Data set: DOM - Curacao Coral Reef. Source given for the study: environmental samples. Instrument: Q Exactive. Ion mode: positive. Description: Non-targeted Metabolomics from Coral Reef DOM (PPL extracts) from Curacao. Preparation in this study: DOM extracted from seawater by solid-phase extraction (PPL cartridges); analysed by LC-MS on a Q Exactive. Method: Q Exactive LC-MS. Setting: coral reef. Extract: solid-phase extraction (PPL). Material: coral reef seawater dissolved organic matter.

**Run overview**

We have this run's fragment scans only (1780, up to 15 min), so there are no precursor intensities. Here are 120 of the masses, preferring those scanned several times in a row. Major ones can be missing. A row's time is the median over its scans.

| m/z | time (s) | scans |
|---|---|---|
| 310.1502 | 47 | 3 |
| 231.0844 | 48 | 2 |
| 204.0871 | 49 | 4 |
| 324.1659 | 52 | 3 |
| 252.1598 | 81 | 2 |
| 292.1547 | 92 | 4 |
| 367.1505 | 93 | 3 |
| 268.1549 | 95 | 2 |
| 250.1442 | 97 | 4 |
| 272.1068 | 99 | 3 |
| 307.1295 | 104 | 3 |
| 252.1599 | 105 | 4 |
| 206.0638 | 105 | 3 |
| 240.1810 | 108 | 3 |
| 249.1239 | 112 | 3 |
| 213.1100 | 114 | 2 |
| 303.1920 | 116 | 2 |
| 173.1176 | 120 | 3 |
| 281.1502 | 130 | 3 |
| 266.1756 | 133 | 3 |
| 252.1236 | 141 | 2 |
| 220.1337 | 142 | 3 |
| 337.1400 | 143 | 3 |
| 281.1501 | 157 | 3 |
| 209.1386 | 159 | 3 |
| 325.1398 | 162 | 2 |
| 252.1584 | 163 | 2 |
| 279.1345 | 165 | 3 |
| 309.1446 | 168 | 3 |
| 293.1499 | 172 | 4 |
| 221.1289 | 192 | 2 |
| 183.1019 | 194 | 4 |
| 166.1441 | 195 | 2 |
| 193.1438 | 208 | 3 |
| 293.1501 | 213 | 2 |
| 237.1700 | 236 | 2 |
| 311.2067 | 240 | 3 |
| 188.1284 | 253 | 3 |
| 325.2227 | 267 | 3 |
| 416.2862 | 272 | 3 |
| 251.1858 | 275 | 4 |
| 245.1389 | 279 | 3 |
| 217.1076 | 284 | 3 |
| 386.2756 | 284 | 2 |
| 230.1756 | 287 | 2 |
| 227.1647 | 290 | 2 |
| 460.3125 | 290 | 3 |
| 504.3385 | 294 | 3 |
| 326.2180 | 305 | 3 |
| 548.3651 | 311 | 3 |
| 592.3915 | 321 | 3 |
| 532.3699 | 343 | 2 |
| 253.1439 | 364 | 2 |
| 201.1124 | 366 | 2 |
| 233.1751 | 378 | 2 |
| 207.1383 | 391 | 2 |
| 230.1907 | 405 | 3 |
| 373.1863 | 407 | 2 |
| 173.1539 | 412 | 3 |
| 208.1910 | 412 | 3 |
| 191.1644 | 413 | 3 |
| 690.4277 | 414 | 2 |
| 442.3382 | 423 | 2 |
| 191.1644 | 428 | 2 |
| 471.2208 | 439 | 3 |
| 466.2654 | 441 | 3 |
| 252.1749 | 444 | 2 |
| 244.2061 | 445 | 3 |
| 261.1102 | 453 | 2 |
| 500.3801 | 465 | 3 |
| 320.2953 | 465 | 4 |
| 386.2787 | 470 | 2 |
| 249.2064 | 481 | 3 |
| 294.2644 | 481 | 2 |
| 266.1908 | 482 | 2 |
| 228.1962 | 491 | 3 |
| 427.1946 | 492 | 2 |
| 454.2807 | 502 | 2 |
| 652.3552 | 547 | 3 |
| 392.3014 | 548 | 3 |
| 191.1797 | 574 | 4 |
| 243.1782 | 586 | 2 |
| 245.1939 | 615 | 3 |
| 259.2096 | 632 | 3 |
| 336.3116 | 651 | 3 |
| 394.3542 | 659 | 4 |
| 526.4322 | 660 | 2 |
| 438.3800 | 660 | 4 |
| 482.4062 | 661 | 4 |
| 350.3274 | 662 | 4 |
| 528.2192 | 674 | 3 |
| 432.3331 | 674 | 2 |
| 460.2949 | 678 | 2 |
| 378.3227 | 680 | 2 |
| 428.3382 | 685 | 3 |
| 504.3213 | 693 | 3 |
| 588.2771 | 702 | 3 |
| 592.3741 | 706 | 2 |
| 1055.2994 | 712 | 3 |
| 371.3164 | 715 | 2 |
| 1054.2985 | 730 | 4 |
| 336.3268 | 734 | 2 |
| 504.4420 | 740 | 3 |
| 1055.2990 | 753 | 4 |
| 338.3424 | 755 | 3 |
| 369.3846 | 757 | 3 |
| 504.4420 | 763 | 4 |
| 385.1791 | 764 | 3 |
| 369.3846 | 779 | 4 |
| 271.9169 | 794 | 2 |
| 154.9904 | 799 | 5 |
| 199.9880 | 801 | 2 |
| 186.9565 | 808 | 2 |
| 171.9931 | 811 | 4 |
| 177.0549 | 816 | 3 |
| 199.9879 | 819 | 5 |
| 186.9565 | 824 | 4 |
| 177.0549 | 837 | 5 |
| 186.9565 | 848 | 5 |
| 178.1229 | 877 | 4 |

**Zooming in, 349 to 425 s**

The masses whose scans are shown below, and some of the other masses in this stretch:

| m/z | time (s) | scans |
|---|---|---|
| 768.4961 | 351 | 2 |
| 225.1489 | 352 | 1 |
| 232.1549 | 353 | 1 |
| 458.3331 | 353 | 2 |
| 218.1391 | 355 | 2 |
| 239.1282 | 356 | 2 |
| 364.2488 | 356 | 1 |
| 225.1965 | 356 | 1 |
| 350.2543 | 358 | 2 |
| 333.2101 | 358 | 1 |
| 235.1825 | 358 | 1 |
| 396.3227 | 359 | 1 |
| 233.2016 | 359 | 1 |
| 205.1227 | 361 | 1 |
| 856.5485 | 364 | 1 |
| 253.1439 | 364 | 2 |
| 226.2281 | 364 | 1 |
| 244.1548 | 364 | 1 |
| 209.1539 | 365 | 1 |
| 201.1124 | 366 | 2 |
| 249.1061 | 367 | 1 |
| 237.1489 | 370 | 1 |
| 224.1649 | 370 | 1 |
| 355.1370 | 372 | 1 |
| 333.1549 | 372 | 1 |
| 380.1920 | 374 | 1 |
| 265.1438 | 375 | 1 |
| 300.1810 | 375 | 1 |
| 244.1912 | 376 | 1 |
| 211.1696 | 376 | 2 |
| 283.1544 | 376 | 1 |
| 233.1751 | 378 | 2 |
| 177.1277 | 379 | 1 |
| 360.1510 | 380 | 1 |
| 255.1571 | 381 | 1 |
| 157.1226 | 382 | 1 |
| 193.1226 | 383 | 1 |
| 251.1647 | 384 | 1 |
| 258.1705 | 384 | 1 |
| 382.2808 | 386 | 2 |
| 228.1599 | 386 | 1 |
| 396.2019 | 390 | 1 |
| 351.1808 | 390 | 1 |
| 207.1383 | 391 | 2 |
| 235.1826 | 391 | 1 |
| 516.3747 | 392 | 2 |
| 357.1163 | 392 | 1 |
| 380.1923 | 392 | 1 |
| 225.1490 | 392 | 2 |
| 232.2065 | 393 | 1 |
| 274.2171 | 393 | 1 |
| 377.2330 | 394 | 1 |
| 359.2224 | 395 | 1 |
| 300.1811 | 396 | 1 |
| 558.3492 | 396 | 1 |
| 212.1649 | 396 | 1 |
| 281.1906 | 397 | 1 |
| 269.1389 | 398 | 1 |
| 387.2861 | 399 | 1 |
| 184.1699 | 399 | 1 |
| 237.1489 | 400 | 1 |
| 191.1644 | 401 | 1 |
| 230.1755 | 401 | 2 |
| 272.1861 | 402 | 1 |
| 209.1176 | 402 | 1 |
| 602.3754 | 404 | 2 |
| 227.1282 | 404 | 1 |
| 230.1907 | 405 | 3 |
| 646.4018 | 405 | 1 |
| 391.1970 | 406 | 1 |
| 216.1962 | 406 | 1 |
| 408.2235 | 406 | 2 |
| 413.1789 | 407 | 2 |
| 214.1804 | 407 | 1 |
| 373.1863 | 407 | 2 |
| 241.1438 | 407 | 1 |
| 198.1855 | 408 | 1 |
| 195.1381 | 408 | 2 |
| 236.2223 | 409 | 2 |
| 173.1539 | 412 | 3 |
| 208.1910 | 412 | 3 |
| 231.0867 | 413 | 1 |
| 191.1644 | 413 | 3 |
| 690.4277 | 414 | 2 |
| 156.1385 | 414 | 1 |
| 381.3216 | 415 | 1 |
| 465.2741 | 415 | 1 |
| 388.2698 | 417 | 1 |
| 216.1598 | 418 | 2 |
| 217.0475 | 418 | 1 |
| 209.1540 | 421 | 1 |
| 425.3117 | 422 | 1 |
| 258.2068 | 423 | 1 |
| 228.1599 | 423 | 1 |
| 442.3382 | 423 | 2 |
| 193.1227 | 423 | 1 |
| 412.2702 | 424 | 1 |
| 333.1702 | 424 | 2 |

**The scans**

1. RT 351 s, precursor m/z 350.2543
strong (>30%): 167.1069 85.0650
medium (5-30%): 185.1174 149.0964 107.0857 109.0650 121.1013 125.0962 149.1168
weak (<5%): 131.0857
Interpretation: Ion C17H36NO6+, likely [M+NH4]+ of C17H32O6; structure open. (p = 0.86).
Peak assignments:
  185.1174 C10H17O3+
  167.1069 C10H15O2+
  149.1168 C7H17O3+
  149.0964 C10H13O+
  131.0857 C10H11+
  125.0962 C8H13O+
  121.1013 C9H13+
  109.0650 C7H9O+
  107.0857 C8H11+
  85.0650 C5H9O+

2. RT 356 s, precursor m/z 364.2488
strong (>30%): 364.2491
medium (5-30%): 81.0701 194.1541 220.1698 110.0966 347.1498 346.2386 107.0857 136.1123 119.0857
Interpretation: Composition C21H34NO4+; not identified further. (p = 0.99).
Peak assignments:
  364.2491 C21H34NO4+ (precursor)
  346.2386 C21H32NO3+ (loss of H2O)
  220.1698 C14H22NO+
  194.1541 C12H20NO+
  136.1123 C9H14N+
  119.0857 C9H11+
  110.0966 C7H12N+
  107.0857 C8H11+
  81.0701 C6H9+

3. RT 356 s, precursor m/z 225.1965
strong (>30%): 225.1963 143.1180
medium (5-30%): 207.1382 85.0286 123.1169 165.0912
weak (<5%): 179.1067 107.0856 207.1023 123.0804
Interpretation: Ion C13H25N2O+, likely [M+H]+ of C13H24N2O; structure open. (p = 0.88).
Peak assignments:
  225.1963 C13H25N2O+ (precursor)
  143.1180 C7H15N2O+ (loss of C6H10)
  123.1169 C9H15+
  123.0804 C8H11O+
  107.0856 C8H11+

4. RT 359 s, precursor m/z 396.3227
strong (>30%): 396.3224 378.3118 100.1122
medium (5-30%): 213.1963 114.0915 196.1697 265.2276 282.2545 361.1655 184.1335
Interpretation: Ion C22H42N3O3+, likely [M+H]+ of C22H41N3O3; structure open. (p = 0.86).
Peak assignments:
  396.3224 C22H42N3O3+ (precursor)
  378.3118 C22H40N3O2+ (loss of H2O)
  282.2545 C16H32N3O+
  265.2276 C16H29N2O+
  213.1963 C12H25N2O+
  196.1697 C12H22NO+
  184.1335 C10H18NO2+
  114.0915 C6H12NO+
  100.1122 C6H14N+

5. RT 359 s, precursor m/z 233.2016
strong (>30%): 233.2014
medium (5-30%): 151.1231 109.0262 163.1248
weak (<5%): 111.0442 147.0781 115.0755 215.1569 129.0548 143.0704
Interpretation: Low-mass fragments fit 151.1231 C9H15N2+.

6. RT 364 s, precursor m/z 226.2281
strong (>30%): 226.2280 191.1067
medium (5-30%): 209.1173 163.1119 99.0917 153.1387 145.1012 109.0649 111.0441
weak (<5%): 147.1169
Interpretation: Low-mass fragments fit 153.1387 C9H17N2+, 99.0917 C5H11N2+.

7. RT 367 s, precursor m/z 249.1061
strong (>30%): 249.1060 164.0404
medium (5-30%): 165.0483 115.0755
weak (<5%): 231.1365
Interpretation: Candidate ion formulas, none certain: C13H17N2OS+, score 0.82. Top candidate: [M+H]+ of C13H16N2OS.

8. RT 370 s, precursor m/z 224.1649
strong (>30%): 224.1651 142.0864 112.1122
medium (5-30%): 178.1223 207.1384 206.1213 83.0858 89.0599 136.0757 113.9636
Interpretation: Ion C13H22NO2+, likely [M+H]+ of C13H21NO2; structure open. (p = 0.84).
Peak assignments:
  224.1651 C13H22NO2+ (precursor)
  207.1384 C13H19O2+ (loss of NH3)
  178.1223 C11H16NO+ (loss of C2H6O)
  142.0864 C7H12NO2+ (loss of C6H10)
  136.0757 C8H10NO+ (loss of C5H12O)
  112.1122 C7H14N+
  83.0858 C6H11+

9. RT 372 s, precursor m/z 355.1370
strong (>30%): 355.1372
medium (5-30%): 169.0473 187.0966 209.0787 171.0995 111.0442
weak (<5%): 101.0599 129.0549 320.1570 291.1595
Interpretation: Tentatively 6-[2-(5-carboxypentanoyloxy)propoxy]-6-oxohexanoic acid, CC(COC(=O)CCCCC(=O)O)OC(=O)CCCCC(=O)O or a related isomer (C15H24O8, [M+Na]+). (p = 0.50).
Peak assignments:
  355.1372 C15H24NaO8+ (precursor)
  209.0787 C9H14NaO4+
  187.0966 C9H15O4+
  171.0995 C7H16NaO3+
  169.0473 C6H10NaO4+
  129.0549 C6H9O3+
  111.0442 C6H7O2+
  101.0599 C5H9O2+
Chance of each structure for C15H24O8 [M+Na]+:
  6-[2-(5-carboxypentanoyloxy)propoxy]-6-oxohexanoic acid, CC(COC(=O)CCCCC(=O)O)OC(=O)CCCCC(=O)O, p=33%
  6-[3-(5-carboxypentanoyloxy)propoxy]-6-oxohexanoic acid, O=C(O)CCCCC(=O)OCCCOC(=O)CCCCC(=O)O, p=5%
  something else, p=62%

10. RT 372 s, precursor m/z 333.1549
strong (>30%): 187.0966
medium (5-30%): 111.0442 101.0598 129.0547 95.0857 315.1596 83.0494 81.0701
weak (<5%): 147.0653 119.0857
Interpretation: Elutes with scan 9, and together they fit one molecule, C15H24O8, as [M+Na]+ there and [M+H]+ here. That would make the ion C15H25O8+.
Peak assignments:
  187.0966 C9H15O4+
  147.0653 C6H11O4+
  129.0547 C6H9O3+
  119.0857 C9H11+
  111.0442 C6H7O2+
  101.0598 C5H9O2+
  95.0857 C7H11+
  83.0494 C5H7O+
  81.0701 C6H9+
Chance of each structure for C15H24O8 [M+H]+:
  6-[2-(5-carboxypentanoyloxy)propoxy]-6-oxohexanoic acid, CC(COC(=O)CCCCC(=O)O)OC(=O)CCCCC(=O)O, p=8%
  6-[3-(5-carboxypentanoyloxy)propoxy]-6-oxohexanoic acid, O=C(O)CCCCC(=O)OCCCOC(=O)CCCCC(=O)O, p=6%
  something else, p=86%

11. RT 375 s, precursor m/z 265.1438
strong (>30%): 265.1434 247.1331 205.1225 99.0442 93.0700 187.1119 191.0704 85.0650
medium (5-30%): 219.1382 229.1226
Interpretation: Composition C15H21O4+; not identified further. (p = 1.00).
Peak assignments:
  265.1434 C15H21O4+ (precursor)
  247.1331 C15H19O3+ (loss of H2O)
  229.1226 C15H17O2+ (loss of 2 H2O)
  219.1382 C14H19O2+ (loss of CH2O2)
  205.1225 C13H17O2+ (loss of C2H4O2)
  191.0704 C11H11O3+ (loss of C4H10O)
  187.1119 C13H15O+ (loss of C2H6O3)
  99.0442 C5H7O2+
  93.0700 C7H9+
  85.0650 C5H9O+

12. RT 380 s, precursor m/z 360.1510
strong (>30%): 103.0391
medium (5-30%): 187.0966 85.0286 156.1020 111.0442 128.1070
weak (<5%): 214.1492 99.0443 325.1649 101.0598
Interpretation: Candidate ion formulas, none certain: C12H26NO11+, score 0.62. Assuming C12H26NO11+: assigned product ions: 187.0966 C9H15O4+, 156.1020 C8H14NO2+, 111.0442 C6H7O2+, 103.0391 C4H7O3+, 101.0598 C5H9O2+, 99.0443 C5H7O2+, 85.0286 C4H5O2+.

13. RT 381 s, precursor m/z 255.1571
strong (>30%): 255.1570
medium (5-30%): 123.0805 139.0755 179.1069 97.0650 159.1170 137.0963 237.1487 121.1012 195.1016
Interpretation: Composition C12H24NaO4+; not identified further. Another ion of the same compound would help confirm this. (p = 0.95).
Peak assignments:
  255.1570 C12H24NaO4+ (precursor)
  159.1170 C12H15+
  139.0755 C8H11O2+
  137.0963 C9H13O+
  123.0805 C8H11O+
  121.1012 C9H13+
  97.0650 C6H9O+

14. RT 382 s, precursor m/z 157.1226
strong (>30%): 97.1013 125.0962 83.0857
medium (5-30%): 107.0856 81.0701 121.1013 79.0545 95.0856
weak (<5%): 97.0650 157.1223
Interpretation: Composition C9H17O2+; not identified further. (p = 1.00).
Peak assignments:
  157.1223 C9H17O2+ (precursor)
  125.0962 C8H13O+ (loss of CH4O)
  121.1013 C9H13+ (loss of 2 H2O)
  107.0856 C8H11+
  97.1013 C7H13+ (loss of C2H4O2)
  97.0650 C6H9O+ (loss of C3H8O)
  95.0856 C7H11+ (loss of C2H6O2)
  83.0857 C6H11+ (loss of C3H6O2)
  81.0701 C6H9+ (loss of C3H8O2)
  79.0545 C6H7+

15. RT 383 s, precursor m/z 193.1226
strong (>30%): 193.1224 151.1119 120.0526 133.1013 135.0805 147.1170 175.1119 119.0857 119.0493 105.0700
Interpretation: Composition C12H17O2+; not identified further. (p = 1.00).
Peak assignments:
  193.1224 C12H17O2+ (precursor)
  175.1119 C12H15O+ (loss of H2O)
  151.1119 C10H15O+ (loss of C2H2O)
  147.1170 C11H15+ (loss of CH2O2)
  135.0805 C9H11O+ (loss of C3H6O)
  133.1013 C10H13+ (loss of C2H4O2)
  119.0857 C9H11+ (loss of C3H6O2)
  119.0493 C8H7O+ (loss of C4H10O)
  105.0700 C8H9+ (loss of C4H8O2)

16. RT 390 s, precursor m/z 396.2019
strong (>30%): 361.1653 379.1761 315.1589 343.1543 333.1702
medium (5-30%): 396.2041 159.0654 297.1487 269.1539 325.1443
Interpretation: Ion C20H30NO7+, likely [M+NH4]+ of C20H26O7; structure open. (p = 0.95).
Peak assignments:
  396.2041 C20H30NO7+ (precursor)
  379.1761 C20H27O7+ (loss of NH3)
  361.1653 C20H25O6+ (loss of H2O + NH3)
  343.1543 C20H23O5+ (loss of 2 H2O + NH3)
  333.1702 C19H25O5+ (loss of CH5NO2)
  325.1443 C20H21O4+
  315.1589 C19H23O4+
  297.1487 C19H21O3+
  269.1539 C18H21O2+
  159.0654 C7H11O4+

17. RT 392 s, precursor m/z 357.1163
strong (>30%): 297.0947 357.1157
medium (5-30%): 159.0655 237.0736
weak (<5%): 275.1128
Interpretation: Ion C14H22NaO9+, likely [M+Na]+ of C14H22O9; structure open. (p = 0.96).
Peak assignments:
  357.1157 C14H22NaO9+ (precursor)
  297.0947 C12H18NaO7+ (loss of C2H4O2)
  275.1128 C12H19O7+ (loss of C2H3NaO2)
  237.0736 C10H14NaO5+
  159.0655 C7H11O4+
Chance of each structure for C14H22O9 [M+Na]+:
  [2-acetyloxy-3-(2,3-diacetyloxypropoxy)propyl] acetate, CC(=O)OCC(COCC(COC(C)=O)OC(C)=O)OC(C)=O, p=43%
  CC(=O)OCC(COC(C)=O)OCC(COC(C)=O)OC(C)=O, p=13%
  CC(=O)OCC(COC(C)=O)OC(COC(C)=O)COC(C)=O, p=9%
  something else, p=35%

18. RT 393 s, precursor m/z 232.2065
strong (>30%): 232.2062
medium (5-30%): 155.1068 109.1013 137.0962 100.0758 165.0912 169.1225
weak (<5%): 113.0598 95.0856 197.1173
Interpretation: Tentative composition C16H26N+. Another ion of the same compound would help confirm this.

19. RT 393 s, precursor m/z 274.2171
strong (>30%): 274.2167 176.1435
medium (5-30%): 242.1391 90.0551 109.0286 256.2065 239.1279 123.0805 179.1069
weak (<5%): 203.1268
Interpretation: Ion C18H28NO+, likely [M+H]+ of C18H27NO; structure open.

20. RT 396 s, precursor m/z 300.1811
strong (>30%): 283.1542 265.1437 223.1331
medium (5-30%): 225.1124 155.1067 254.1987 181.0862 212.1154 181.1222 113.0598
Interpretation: Composition C15H26NO5+; not identified further. (p = 1.00).
Peak assignments:
  283.1542 C15H23O5+ (loss of NH3)
  265.1437 C15H21O4+ (loss of H2O + NH3)
  225.1124 C12H17O4+ (loss of C3H9NO)
  223.1331 C13H19O3+ (loss of C2H7NO2)
  181.1222 C11H17O2+
  181.0862 C10H13O3+
  155.1067 C9H15O2+
  113.0598 C6H9O2+

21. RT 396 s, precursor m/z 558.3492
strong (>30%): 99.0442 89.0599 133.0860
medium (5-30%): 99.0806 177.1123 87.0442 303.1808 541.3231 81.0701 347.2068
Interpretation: Ion C25H52NO12+, likely [M+NH4]+ of C25H48O12; structure open. (p = 0.99).
Peak assignments:
  541.3231 C25H49O12+ (loss of NH3)
  303.1808 C15H27O6+
  177.1123 C8H17O4+
  133.0860 C6H13O3+
  99.0806 C6H11O+
  99.0442 C5H7O2+
  89.0599 C4H9O2+
  87.0442 C4H7O2+
  81.0701 C6H9+

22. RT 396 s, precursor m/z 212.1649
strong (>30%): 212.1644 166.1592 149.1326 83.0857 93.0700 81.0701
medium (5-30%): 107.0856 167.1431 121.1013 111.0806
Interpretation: Composition C12H22NO2+; not identified further. (p = 1.00).
Peak assignments:
  212.1644 C12H22NO2+ (precursor)
  167.1431 C11H19O+ (loss of CH3NO)
  166.1592 C11H20N+ (loss of CH2O2)
  149.1326 C11H17+ (loss of CH5NO2)
  121.1013 C9H13+ (loss of C3H9NO2)
  111.0806 C7H11O+
  107.0856 C8H11+
  93.0700 C7H9+
  83.0857 C6H11+
  81.0701 C6H9+

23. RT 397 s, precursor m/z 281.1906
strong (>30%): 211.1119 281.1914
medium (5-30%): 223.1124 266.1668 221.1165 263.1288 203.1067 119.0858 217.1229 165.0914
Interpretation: Composition C20H25O+; not identified further. (p = 1.00).
Peak assignments:
  281.1914 C20H25O+ (precursor)
  266.1668 C19H22O+•
  223.1124 C16H15O+ (loss of C4H10)
  211.1119 C15H15O+ (loss of C5H10)
  119.0858 C9H11+

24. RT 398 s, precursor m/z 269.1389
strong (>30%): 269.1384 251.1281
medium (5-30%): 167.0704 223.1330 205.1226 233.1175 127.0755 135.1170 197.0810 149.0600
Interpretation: Composition C14H21O5+; not identified further. (p = 1.00).
Peak assignments:
  269.1384 C14H21O5+ (precursor)
  251.1281 C14H19O4+ (loss of H2O)
  233.1175 C14H17O3+ (loss of 2 H2O)
  223.1330 C13H19O3+ (loss of CH2O2)
  205.1226 C13H17O2+ (loss of CH2O2 + H2O)
  197.0810 C10H13O4+ (loss of C4H8O)
  167.0704 C9H11O3+
  149.0600 C9H9O2+
  135.1170 C10H15+
  127.0755 C7H11O2+

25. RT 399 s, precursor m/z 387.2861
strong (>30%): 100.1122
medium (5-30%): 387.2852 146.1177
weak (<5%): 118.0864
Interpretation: Best formula C20H38N2O5 as [M+H]+; not identified further.
Peak assignments:
  387.2852 C20H39N2O5+ (precursor)
  146.1177 C7H16NO2+
  118.0864 C5H12NO2+
  100.1122 C6H14N+

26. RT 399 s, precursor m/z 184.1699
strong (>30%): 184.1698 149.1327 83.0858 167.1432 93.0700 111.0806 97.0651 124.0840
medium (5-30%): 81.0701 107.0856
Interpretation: Composition C11H22NO+; not identified further. (p = 1.00).
Peak assignments:
  184.1698 C11H22NO+ (precursor)
  167.1432 C11H19O+ (loss of NH3)
  149.1327 C11H17+ (loss of H2O + NH3)
  111.0806 C7H11O+ (loss of C4H11N)
  107.0856 C8H11+
  97.0651 C6H9O+ (loss of C5H13N)
  93.0700 C7H9+
  83.0858 C6H11+
  81.0701 C6H9+
Chance of each structure for C11H23NO2 [M+H-H2O]+:
  3-hydroxyundecanamide, CCCCCCCCC(O)CC(N)=O, p=5%
  something else, p=95%

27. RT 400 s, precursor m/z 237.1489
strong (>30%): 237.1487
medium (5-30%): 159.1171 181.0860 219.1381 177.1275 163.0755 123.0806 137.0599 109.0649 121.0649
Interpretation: Composition C14H21O3+; not identified further. (p = 1.00).
Peak assignments:
  237.1487 C14H21O3+ (precursor)
  219.1381 C14H19O2+ (loss of H2O)
  181.0860 C10H13O3+ (loss of C4H8)
  177.1275 C12H17O+ (loss of C2H4O2)
  163.0755 C10H11O2+ (loss of C4H10O)
  159.1171 C12H15+ (loss of C2H6O3)
  137.0599 C8H9O2+
  123.0806 C8H11O+
  121.0649 C8H9O+
  109.0649 C7H9O+

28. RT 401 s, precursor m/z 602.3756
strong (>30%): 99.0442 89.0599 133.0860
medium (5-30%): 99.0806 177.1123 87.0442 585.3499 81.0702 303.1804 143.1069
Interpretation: Ion C27H56NO13+, likely [M+NH4]+ of C27H52O13; structure open. (p = 1.00).
Peak assignments:
  585.3499 C27H53O13+ (loss of NH3)
  303.1804 C15H27O6+
  177.1123 C8H17O4+
  143.1069 C8H15O2+
  133.0860 C6H13O3+
  99.0806 C6H11O+
  99.0442 C5H7O2+
  89.0599 C4H9O2+
  87.0442 C4H7O2+
  81.0702 C6H9+

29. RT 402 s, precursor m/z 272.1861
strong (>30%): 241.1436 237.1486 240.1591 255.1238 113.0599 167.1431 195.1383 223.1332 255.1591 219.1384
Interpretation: Composition C14H26NO4+; not identified further. (p = 1.00).
Peak assignments:
  255.1591 C14H23O4+ (loss of NH3)
  241.1436 C13H21O4+ (loss of CH5N)
  240.1591 C13H22NO3+ (loss of CH4O)
  237.1486 C14H21O3+ (loss of H2O + NH3)
  223.1332 C13H19O3+
  219.1384 C14H19O2+ (loss of 2 H2O + NH3)
  195.1383 C12H19O2+ (loss of C2H7NO2)
  167.1431 C11H19O+
  113.0599 C6H9O2+

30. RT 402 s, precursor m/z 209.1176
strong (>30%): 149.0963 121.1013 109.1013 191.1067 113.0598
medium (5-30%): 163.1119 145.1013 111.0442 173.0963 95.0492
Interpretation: Composition C12H17O3+; not identified further. (p = 1.00).
Peak assignments:
  191.1067 C12H15O2+ (loss of H2O)
  173.0963 C12H13O+ (loss of 2 H2O)
  163.1119 C11H15O+ (loss of CH2O2)
  149.0963 C10H13O+ (loss of C2H4O2)
  145.1013 C11H13+ (loss of CH2O2 + H2O)
  121.1013 C9H13+ (loss of C3H4O3)
  113.0598 C6H9O2+ (loss of C6H8O)
  111.0442 C6H7O2+ (loss of C6H10O)
  109.1013 C8H13+
  95.0492 C6H7O+

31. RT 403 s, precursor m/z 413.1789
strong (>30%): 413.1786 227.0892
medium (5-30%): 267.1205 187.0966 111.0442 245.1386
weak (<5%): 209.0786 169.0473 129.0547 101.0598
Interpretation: Ion C18H30NaO9+, likely [M+Na]+ of C18H30O9; structure open. (p = 0.98).
Peak assignments:
  413.1786 C18H30NaO9+ (precursor)
  267.1205 C12H20NaO5+
  245.1386 C12H21O5+
  227.0892 C9H16NaO5+
  209.0786 C9H14NaO4+
  187.0966 C9H15O4+
  169.0473 C6H10NaO4+
  129.0547 C6H9O3+
  111.0442 C6H7O2+
  101.0598 C5H9O2+

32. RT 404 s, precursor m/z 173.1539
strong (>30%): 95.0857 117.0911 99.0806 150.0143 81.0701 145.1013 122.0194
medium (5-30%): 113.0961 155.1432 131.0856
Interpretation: Ion C10H21O2+, likely [M+H]+ of C10H20O2; structure open. (p = 0.97).
Peak assignments:
  155.1432 C10H19O+ (loss of H2O)
  117.0911 C6H13O2+ (loss of C4H8)
  113.0961 C7H13O+ (loss of C3H8O)
  99.0806 C6H11O+ (loss of C4H10O)
  95.0857 C7H11+
  81.0701 C6H9+

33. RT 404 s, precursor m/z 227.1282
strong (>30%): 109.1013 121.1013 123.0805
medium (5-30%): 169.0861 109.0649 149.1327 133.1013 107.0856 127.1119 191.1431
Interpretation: Ion C12H19O4+, likely [M+H]+ of C12H18O4; structure open. (p = 0.87).
Peak assignments:
  169.0861 C9H13O3+ (loss of C3H6O)
  149.1327 C11H17+ (loss of CH2O4)
  133.1013 C10H13+ (loss of C2H6O4)
  127.1119 C8H15O+
  123.0805 C8H11O+
  121.1013 C9H13+
  109.1013 C8H13+
  109.0649 C7H9O+
  107.0856 C8H11+

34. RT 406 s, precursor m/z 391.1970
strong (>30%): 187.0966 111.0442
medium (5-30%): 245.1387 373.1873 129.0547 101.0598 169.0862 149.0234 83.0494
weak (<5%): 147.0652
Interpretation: Elutes with scan 31, and the two masses fit one molecule, C18H30O9, as [M+Na]+ there and [M+H]+ here. The ion is then C18H31O9+.
Peak assignments:
  245.1387 C12H21O5+
  187.0966 C9H15O4+
  169.0862 C9H13O3+
  149.0234 C8H5O3+
  147.0652 C6H11O4+
  129.0547 C6H9O3+
  111.0442 C6H7O2+
  101.0598 C5H9O2+
  83.0494 C5H7O+

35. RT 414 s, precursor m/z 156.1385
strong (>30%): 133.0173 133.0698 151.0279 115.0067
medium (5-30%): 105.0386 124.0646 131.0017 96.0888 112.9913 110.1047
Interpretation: Tentative composition C9H18NO+. Some main peaks are unassigned, so the spectrum may be mixed.

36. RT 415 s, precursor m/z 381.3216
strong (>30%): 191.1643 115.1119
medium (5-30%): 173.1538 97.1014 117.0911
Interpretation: Composition C20H45O6+; not identified further. (p = 0.99). Likely class: Organooxygen compounds.
Peak assignments:
  191.1643 C10H23O3+
  173.1538 C10H21O2+
  117.0911 C6H13O2+
  115.1119 C7H15O+
  97.1014 C7H13+

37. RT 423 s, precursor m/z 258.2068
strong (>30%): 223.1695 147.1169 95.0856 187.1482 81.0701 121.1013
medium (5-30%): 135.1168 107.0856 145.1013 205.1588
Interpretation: Level 3: related to the [M+NH4]+ ion of ilicic acid, C=C(C(=O)O)C1CCC2(C)CCCC(C)(O)C2C1, with -C (-12.0000 Da). So [M+NH4]+ of C14H24O3. The link is tentative.
Peak assignments:
  223.1695 C14H23O2+ (loss of H2O + NH3)
  205.1588 C14H21O+ (loss of 2 H2O + NH3)
  187.1482 C14H19+
  147.1169 C11H15+
  145.1013 C11H13+
  135.1168 C10H15+
  121.1013 C9H13+
  107.0856 C8H11+
  95.0856 C7H11+
  81.0701 C6H9+

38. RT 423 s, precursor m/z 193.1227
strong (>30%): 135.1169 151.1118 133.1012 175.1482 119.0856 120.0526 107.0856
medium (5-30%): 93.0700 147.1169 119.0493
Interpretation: Composition C12H17O2+; not identified further. (p = 0.99).
Peak assignments:
  151.1118 C10H15O+ (loss of C2H2O)
  147.1169 C11H15+ (loss of CH2O2)
  135.1169 C10H15+ (loss of C2H2O2)
  133.1012 C10H13+ (loss of C2H4O2)
  119.0856 C9H11+ (loss of C3H6O2)
  119.0493 C8H7O+ (loss of C4H10O)
  107.0856 C8H11+ (loss of C4H6O2)
  93.0700 C7H9+

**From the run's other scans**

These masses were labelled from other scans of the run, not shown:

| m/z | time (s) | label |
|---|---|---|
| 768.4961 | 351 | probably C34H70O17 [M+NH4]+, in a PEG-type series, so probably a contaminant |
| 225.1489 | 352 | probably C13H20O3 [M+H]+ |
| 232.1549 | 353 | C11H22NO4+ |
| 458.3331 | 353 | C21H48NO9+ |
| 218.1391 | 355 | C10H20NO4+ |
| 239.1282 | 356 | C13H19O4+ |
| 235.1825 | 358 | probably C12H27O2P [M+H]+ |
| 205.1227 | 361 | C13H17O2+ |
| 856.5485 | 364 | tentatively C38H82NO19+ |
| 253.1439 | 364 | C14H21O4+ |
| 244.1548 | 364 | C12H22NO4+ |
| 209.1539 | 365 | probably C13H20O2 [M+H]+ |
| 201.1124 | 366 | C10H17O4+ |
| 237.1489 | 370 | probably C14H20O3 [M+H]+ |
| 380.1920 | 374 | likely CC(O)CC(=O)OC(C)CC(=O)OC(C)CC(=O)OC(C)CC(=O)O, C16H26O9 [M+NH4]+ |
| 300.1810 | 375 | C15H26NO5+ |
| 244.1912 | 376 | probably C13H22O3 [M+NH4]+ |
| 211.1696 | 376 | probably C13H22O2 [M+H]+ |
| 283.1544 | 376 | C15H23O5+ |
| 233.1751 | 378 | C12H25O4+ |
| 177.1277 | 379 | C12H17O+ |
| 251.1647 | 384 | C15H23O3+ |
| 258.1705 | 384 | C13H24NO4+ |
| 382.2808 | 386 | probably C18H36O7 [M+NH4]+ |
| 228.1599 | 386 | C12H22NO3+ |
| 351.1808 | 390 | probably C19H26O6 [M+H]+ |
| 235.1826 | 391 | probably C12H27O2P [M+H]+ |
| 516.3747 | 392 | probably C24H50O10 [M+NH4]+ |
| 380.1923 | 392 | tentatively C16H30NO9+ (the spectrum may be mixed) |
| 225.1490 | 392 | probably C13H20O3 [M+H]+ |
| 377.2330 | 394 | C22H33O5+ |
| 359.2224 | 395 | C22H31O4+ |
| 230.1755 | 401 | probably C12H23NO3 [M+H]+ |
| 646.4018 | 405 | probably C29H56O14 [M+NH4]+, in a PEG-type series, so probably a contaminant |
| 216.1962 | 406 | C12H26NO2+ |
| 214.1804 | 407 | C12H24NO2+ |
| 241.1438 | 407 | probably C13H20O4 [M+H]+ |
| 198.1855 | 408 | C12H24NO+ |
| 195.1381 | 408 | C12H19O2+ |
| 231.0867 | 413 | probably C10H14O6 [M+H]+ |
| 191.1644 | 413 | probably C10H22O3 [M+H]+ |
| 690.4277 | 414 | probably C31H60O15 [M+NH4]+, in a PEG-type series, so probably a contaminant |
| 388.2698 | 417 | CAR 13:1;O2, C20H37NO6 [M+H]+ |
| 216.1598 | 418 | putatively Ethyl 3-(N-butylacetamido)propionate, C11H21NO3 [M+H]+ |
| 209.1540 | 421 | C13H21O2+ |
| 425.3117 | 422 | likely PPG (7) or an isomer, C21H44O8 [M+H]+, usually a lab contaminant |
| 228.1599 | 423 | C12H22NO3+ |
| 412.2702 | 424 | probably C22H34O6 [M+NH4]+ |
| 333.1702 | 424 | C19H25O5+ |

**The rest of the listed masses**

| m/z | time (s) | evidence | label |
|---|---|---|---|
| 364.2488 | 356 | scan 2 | C21H34NO4+ |
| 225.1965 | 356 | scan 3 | probably C13H24N2O [M+H]+ |
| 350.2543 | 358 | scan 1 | probably C17H32O6 [M+NH4]+ |
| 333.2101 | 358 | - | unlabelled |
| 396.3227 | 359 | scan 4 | probably C22H41N3O3 [M+H]+ |
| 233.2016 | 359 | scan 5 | unlabelled |
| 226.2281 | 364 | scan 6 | unlabelled |
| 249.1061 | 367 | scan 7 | unlabelled |
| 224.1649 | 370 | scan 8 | probably C13H21NO2 [M+H]+ |
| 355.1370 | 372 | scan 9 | tentatively 6-[2-(5-carboxypentanoyloxy)propoxy]-6-oxohexanoic acid or an isomer, C15H24O8 [M+Na]+, usually a lab contaminant |
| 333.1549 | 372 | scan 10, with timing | probably [M+H]+ of the molecule that gives 355.1370 (C15H24O8), usually a lab contaminant |
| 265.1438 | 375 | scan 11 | C15H21O4+ |
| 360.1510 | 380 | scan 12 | unlabelled |
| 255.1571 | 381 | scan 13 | probably C12H24NaO4+ |
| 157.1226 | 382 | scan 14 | C9H17O2+ |
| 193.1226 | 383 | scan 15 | C12H17O2+ |
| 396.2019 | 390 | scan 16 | probably C20H26O7 [M+NH4]+ |
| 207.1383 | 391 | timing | probably [M+H-H2O]+ of the molecule that gives 225.1490 (C13H20O3) |
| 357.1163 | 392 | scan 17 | probably C14H22O9 [M+Na]+ |
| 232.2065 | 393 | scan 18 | tentatively C16H26N+ |
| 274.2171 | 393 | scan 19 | probably C18H27NO [M+H]+ |
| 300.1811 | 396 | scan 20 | C15H26NO5+ |
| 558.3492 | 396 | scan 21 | probably C25H48O12 [M+NH4]+, in a PEG-type series, so probably a contaminant |
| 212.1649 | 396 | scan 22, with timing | probably [M+H-H2O]+ of the molecule that gives 230.1755 (C12H23NO3) |
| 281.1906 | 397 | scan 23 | C20H25O+ |
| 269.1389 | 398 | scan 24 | C14H21O5+ |
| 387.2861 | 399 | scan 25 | probably C20H38N2O5 [M+H]+ |
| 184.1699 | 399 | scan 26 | C11H22NO+ |
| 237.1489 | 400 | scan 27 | C14H21O3+ |
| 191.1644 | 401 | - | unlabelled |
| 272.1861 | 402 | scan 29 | C14H26NO4+ |
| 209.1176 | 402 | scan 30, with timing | probably [M+H-H2O]+ of the molecule that gives 227.1282 (C12H18O4) |
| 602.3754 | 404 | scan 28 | probably C27H52O13 [M+NH4]+, in a PEG-type series, so probably a contaminant |
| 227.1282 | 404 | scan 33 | probably C12H18O4 [M+H]+ |
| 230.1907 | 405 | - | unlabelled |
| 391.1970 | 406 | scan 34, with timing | probably [M+H]+ of the molecule that gives 413.1789 (C18H30O9) |
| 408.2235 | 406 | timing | probably [M+NH4]+ of the molecule that gives 413.1789 (C18H30O9) |
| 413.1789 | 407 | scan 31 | probably C18H30O9 [M+Na]+ |
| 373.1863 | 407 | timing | probably [M+H-H2O]+ of the molecule that gives 413.1789 (C18H30O9) |
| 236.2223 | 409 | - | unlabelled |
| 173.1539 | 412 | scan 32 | probably C10H20O2 [M+H]+ |
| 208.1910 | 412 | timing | probably [M+NH4]+ of the molecule that gives 191.1644 (C10H22O3) |
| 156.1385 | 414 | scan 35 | tentatively C9H18NO+ (the spectrum may be mixed) |
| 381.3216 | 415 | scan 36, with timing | probably [2M+H]+ of the molecule that gives 191.1644 (C10H22O3) |
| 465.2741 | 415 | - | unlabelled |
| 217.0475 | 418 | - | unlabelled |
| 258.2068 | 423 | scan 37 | probably C14H24O3 [M+NH4]+ |
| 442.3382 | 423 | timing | probably [M+NH4]+ of the molecule that gives 425.3117 (likely PPG (7) or an isomer), usually a lab contaminant |
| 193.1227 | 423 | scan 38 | C12H17O2+ |

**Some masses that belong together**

- At 372 s, 2 masses probably come from one molecule, tentatively 6-[2-(5-carboxypentanoyloxy)propoxy]-6-oxohexanoic acid or an isomer (C15H24O8), usually a lab contaminant: 355.1370 [M+Na]+ and 333.1549 [M+H]+.
- At 392 s, 2 masses probably come from one molecule, C13H20O3: 225.1490 [M+H]+ and 207.1383 [M+H-H2O]+.
- At 401 s, 2 masses probably come from one molecule, C12H23NO3: 230.1755 [M+H]+ and 212.1649 [M+H-H2O]+.
- At 404 s, 2 masses probably come from one molecule, C12H18O4: 227.1282 [M+H]+ and 209.1176 [M+H-H2O]+.
- At 407 s, 4 masses probably come from one molecule, C18H30O9: 413.1789 [M+Na]+, 391.1970 [M+H]+, 408.2235 [M+NH4]+ and 373.1863 [M+H-H2O]+.
- At 413 s, 3 masses probably come from one molecule, C10H22O3: 191.1644 [M+H]+, 208.1910 [M+NH4]+ and 381.3216 [2M+H]+.
- At 422 s, 2 masses probably come from one molecule, likely PPG (7) or an isomer (C21H44O8), usually a lab contaminant: 425.3117 [M+H]+ and 442.3382 [M+NH4]+.